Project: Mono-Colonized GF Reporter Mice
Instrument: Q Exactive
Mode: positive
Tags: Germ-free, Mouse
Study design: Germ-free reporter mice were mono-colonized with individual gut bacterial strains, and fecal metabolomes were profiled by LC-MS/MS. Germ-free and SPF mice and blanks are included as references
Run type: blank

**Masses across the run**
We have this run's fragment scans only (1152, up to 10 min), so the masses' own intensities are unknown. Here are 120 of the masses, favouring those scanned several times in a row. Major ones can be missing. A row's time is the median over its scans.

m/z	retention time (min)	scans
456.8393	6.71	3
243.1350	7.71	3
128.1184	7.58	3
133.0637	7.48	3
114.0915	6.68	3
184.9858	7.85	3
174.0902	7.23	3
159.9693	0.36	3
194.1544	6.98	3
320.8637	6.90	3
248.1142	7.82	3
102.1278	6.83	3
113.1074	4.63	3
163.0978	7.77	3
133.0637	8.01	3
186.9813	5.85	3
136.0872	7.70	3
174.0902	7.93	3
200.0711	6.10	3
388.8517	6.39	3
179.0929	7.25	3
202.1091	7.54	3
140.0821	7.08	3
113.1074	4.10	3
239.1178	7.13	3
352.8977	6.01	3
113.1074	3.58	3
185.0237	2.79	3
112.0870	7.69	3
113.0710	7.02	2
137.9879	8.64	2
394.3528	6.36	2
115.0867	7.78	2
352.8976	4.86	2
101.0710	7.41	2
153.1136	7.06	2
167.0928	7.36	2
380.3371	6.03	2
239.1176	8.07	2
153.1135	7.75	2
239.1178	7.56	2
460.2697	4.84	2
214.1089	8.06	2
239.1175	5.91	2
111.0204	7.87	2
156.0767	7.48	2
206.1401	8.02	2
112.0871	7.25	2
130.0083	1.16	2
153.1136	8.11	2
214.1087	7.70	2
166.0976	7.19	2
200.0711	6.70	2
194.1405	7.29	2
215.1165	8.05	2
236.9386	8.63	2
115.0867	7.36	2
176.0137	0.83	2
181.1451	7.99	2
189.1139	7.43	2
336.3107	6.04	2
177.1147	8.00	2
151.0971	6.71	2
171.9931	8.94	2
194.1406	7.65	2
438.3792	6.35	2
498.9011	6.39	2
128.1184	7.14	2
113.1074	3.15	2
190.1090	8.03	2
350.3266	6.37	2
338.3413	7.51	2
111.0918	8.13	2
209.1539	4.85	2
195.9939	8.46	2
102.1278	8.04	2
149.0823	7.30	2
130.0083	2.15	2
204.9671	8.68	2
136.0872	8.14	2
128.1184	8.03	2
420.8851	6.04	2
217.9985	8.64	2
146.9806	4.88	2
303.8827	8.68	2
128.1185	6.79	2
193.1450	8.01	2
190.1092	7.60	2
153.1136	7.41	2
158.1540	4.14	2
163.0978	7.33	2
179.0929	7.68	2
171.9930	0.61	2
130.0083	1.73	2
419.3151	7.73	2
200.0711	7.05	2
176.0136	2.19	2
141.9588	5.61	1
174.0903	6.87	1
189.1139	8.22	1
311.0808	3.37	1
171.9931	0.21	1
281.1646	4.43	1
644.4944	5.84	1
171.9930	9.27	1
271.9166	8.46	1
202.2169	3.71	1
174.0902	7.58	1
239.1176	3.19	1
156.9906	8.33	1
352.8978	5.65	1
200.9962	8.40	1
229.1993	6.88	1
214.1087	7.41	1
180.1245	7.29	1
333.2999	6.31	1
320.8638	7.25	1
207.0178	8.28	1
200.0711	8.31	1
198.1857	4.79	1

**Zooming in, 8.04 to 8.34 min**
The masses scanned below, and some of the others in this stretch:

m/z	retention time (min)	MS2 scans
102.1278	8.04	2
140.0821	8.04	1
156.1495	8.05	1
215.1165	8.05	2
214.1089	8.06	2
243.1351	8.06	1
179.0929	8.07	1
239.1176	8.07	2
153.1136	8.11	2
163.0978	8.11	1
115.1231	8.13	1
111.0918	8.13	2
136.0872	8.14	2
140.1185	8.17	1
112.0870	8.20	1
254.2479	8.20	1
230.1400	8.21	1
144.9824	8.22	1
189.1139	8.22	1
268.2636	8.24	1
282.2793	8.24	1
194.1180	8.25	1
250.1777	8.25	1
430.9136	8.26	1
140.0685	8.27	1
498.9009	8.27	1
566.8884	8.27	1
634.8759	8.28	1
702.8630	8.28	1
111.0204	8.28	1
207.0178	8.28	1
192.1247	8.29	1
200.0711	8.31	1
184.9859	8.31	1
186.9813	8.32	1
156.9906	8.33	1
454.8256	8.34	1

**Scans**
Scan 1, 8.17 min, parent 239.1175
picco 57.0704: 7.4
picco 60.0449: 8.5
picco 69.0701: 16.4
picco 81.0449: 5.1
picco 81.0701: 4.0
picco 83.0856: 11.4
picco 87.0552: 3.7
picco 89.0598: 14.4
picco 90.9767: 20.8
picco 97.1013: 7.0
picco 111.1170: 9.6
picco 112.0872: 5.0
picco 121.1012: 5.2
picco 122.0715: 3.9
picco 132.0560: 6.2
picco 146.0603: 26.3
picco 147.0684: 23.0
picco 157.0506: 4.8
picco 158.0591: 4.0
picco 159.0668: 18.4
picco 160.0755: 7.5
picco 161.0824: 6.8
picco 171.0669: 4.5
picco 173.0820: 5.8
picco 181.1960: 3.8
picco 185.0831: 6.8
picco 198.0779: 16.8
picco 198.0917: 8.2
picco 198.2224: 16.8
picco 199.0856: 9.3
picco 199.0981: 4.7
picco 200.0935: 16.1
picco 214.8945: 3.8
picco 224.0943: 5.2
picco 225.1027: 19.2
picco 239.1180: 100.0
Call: Ion formula probably C15H15N2O+. A better scan would help confirm this.

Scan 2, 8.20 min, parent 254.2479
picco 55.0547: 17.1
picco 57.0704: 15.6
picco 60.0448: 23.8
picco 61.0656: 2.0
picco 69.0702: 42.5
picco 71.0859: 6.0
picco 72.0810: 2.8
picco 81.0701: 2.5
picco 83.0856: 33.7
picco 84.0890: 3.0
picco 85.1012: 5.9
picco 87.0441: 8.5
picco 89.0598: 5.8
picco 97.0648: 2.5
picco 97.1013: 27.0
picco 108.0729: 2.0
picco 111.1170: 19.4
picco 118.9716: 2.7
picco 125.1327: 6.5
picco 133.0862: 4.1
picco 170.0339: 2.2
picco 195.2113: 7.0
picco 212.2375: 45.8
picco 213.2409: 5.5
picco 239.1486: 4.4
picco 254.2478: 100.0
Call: Likely formula C16H31NO ([M+H]+, ion C16H32NO+).
Fragment ions:
  55.0547 C4H7+
  57.0704 C4H9+
  60.0448 C2H6NO+
  61.0656 C3H9O+
  69.0702 C5H9+
  71.0859 C5H11+
  72.0810 C4H10N+
  81.0701 C6H9+
  83.0856 C6H11+
  85.1012 C6H13+
  97.0648 C6H9O+
  97.1013 C7H13+
  111.1170 C8H15+
  125.1327 C9H17+
  195.2113 C14H27+
  212.2375 C14H30N+
  254.2478 precursor

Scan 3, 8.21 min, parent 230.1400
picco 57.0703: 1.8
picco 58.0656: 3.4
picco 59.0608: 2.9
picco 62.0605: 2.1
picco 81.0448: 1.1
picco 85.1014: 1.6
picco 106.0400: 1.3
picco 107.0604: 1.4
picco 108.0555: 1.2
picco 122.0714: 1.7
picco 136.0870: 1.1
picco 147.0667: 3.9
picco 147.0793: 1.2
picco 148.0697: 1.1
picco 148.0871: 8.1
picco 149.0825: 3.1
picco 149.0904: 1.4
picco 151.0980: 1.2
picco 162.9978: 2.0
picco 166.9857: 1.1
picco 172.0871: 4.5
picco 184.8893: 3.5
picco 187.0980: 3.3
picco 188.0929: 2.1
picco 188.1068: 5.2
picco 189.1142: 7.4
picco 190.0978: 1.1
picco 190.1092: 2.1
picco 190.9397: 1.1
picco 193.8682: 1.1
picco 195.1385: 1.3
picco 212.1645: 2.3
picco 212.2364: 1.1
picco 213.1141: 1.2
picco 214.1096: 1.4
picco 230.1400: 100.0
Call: Ion formula probably C12H16N5+.
Fragment ions:
  57.0703 C4H9+
  58.0656 C3H8N+
  59.0608 C2H7N2+
  81.0448 C4H5N2+
  85.1014 C6H13+
  106.0400 C5H4N3+
  107.0604 C6H7N2+
  108.0555 C5H6N3+
  122.0714 C6H8N3+
  136.0870 C7H10N3+
  147.0667 C7H7N4+
  147.0793 C8H9N3+•
  148.0871 C8H10N3+
  149.0825 C7H9N4+
  151.0980 C7H11N4+
  172.0871 C10H10N3+
  187.0980 C10H11N4+
  188.0929 C9H10N5+
  188.1068 C10H12N4+•
  189.1142 C10H13N4+
  190.1092 C9H12N5+
  213.1141 C12H13N4+
  214.1096 C11H12N5+
  230.1400 precursor

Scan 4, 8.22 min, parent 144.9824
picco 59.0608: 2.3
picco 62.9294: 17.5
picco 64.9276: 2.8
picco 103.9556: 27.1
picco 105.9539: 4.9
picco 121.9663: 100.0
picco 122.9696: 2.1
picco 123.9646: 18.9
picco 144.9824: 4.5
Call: Reads as inorganic or metal-containing ion.

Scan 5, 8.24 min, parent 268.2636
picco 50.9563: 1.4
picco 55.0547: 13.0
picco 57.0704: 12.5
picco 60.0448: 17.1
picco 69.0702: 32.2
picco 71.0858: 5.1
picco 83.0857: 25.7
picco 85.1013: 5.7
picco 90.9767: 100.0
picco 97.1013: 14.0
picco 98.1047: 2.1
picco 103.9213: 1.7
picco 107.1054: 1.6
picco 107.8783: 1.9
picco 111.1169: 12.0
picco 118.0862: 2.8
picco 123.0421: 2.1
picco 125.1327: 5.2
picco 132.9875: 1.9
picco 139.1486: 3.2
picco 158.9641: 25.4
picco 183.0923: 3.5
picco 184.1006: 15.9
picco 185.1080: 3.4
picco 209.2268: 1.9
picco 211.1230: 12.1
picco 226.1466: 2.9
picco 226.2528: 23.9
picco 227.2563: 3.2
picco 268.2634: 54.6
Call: Ion formula probably C17H34NO+.

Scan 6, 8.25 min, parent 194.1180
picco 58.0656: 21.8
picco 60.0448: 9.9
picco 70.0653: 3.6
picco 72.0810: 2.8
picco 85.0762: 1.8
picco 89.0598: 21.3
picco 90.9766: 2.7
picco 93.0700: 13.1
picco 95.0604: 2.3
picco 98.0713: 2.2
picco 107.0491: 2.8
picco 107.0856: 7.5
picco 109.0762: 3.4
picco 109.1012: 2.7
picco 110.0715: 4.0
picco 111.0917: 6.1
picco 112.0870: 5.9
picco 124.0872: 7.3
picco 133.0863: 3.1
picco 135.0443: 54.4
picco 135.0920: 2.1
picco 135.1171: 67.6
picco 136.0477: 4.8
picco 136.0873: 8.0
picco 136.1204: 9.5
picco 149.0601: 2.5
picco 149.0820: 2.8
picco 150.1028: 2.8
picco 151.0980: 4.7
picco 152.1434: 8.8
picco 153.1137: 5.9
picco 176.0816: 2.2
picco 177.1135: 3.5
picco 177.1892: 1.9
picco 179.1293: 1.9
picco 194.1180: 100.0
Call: Ion formula probably C11H16NO2+. A better scan would help confirm this.
Ranked candidates:
  (3-carboxyphenyl)methyl-trimethylazanium, C[N+](C)(C)Cc1cccc(C(=O)O)c1 as [M]+ (0.24)
  (4-carboxyphenyl)methyl-trimethylazanium, C[N+](C)(C)Cc1ccc(C(=O)O)cc1 as [M]+ (0.13)
  1,3-Benzodioxolylbutanamine, CCC(N)Cc1ccc2c(c1)OCO2 as [M+H]+ (0.05)
  something else (0.58)
Fragment ions:
  58.0656 C3H8N+
  60.0448 C2H6NO+
  70.0653 C4H8N+
  72.0810 C4H10N+
  93.0700 C7H9+
  107.0491 C7H7O+
  107.0856 C8H11+
  109.1012 C8H13+
  135.0443 C8H7O2+
  135.1171 C10H15+
  194.1180 precursor

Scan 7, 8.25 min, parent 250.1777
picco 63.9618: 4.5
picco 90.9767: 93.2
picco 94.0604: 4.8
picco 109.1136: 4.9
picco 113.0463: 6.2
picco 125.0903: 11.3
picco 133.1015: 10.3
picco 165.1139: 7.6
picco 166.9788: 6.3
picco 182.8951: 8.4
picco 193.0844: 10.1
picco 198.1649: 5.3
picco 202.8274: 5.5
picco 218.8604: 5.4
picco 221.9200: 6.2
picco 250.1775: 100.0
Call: Ion formula probably C13H25NNaO2+. Another ion of the same compound would help confirm this. Some main peaks are unassigned, so the spectrum may be mixed.

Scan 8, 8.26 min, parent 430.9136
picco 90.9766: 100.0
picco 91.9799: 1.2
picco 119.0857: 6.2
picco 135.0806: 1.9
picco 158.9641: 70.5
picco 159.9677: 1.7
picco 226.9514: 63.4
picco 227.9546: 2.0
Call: Reads as salt cluster ion.

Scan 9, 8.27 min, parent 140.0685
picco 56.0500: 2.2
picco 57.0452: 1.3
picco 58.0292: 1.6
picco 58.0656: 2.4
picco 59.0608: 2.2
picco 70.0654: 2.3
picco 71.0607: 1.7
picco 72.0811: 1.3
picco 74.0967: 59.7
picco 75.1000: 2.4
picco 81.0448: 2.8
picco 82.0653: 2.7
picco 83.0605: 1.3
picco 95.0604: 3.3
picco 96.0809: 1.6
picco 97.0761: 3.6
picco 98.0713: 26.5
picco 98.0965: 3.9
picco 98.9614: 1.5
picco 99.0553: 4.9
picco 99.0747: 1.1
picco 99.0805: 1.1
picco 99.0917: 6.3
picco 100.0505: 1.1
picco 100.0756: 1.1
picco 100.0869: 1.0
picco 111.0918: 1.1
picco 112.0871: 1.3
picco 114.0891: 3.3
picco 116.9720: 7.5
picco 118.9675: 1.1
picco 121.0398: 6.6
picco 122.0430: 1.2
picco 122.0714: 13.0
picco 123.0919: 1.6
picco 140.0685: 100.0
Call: Fragments with one fitting formula: 99.0553 C4H7N2O+, 98.0713 C4H8N3+, 95.0604 C5H7N2+.

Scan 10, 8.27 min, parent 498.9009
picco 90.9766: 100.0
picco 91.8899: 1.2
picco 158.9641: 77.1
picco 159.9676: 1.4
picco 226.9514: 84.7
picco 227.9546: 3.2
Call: Reads as salt cluster ion.

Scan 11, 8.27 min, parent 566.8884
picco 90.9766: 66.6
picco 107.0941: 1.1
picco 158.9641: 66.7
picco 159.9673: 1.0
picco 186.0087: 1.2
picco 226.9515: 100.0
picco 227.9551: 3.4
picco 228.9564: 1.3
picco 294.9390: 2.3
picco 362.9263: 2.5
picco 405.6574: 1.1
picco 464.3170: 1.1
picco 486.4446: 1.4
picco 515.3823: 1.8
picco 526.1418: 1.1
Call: Reads as salt cluster ion.

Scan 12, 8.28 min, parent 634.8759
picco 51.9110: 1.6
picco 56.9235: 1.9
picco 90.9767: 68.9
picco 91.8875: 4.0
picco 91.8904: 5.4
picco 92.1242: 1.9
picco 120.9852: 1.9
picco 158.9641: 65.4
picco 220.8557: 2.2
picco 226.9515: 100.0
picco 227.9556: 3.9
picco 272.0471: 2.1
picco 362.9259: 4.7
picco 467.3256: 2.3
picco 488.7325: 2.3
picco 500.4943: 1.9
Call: Reads as salt cluster ion.

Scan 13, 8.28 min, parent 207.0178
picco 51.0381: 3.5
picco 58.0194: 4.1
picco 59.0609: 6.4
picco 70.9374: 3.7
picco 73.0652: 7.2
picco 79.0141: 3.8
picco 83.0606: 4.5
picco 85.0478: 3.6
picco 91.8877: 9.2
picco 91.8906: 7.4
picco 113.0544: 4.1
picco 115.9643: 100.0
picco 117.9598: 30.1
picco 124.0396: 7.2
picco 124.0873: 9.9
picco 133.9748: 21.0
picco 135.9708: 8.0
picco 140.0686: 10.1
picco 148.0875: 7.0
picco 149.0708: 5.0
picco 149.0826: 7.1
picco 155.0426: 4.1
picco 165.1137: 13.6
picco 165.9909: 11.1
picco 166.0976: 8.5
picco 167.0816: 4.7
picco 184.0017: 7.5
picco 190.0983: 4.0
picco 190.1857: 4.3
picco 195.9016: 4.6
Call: Reads as inorganic or metal-containing ion. A better scan would help confirm this.

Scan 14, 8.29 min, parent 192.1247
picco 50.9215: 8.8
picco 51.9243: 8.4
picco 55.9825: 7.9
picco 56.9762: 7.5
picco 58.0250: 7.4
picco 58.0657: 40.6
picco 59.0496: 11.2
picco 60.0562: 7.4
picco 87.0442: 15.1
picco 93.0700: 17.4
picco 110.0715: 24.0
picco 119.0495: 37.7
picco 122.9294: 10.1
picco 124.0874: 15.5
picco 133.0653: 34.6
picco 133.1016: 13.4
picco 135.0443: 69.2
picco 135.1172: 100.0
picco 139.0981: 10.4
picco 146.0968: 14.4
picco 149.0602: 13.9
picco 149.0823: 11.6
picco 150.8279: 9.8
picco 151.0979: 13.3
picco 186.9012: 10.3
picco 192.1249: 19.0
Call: The ion is C9H14N5+. A better scan would help confirm this. Some main peaks are unassigned, so the spectrum may be mixed.

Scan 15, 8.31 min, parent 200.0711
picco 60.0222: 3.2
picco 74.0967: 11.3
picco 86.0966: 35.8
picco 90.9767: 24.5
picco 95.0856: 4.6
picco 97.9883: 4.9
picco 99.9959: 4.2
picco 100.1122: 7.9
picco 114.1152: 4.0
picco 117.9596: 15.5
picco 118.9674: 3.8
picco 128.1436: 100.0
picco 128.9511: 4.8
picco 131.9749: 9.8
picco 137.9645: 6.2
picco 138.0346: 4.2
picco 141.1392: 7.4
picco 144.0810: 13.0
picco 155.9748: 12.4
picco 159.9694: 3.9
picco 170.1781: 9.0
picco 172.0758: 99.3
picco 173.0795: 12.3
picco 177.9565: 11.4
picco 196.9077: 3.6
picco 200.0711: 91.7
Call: Ion formula probably C12H10NO2+. The call may need more than this one scan. Some main peaks are unassigned, so the spectrum may be mixed.

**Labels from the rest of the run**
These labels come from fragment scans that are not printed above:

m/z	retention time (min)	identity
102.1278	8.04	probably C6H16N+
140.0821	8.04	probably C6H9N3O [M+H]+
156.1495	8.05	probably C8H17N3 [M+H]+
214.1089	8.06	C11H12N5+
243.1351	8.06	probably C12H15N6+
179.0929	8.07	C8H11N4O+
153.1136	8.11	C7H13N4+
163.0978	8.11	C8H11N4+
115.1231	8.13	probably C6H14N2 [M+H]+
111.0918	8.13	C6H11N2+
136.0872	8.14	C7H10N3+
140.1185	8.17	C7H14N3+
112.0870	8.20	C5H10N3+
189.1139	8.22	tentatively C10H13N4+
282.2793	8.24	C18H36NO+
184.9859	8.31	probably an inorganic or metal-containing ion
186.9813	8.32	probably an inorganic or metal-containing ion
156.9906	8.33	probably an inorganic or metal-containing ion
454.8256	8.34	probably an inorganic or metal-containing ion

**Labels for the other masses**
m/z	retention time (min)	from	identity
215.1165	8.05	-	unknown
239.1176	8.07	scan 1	tentatively C15H15N2O+
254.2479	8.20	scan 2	probably C16H31NO [M+H]+
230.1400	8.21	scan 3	tentatively C12H16N5+
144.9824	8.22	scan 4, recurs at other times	probably an inorganic or metal-containing ion (perhaps background, or a peak's tail)
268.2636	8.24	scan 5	tentatively C17H34NO+
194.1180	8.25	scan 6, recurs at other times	tentatively C11H16NO2+ (perhaps background, or a peak's tail)
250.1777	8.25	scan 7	tentatively C13H25NNaO2+ (the spectrum may be mixed)
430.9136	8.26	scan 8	probably a salt cluster ion
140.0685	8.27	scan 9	unknown
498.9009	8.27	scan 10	probably a salt cluster ion
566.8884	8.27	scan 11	probably a salt cluster ion
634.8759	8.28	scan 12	probably a salt cluster ion
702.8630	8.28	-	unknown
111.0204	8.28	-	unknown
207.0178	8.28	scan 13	probably an inorganic or metal-containing ion
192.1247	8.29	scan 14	probably C9H14N5+ (the spectrum may be mixed)
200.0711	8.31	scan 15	tentatively C12H10NO2+ (the spectrum may be mixed)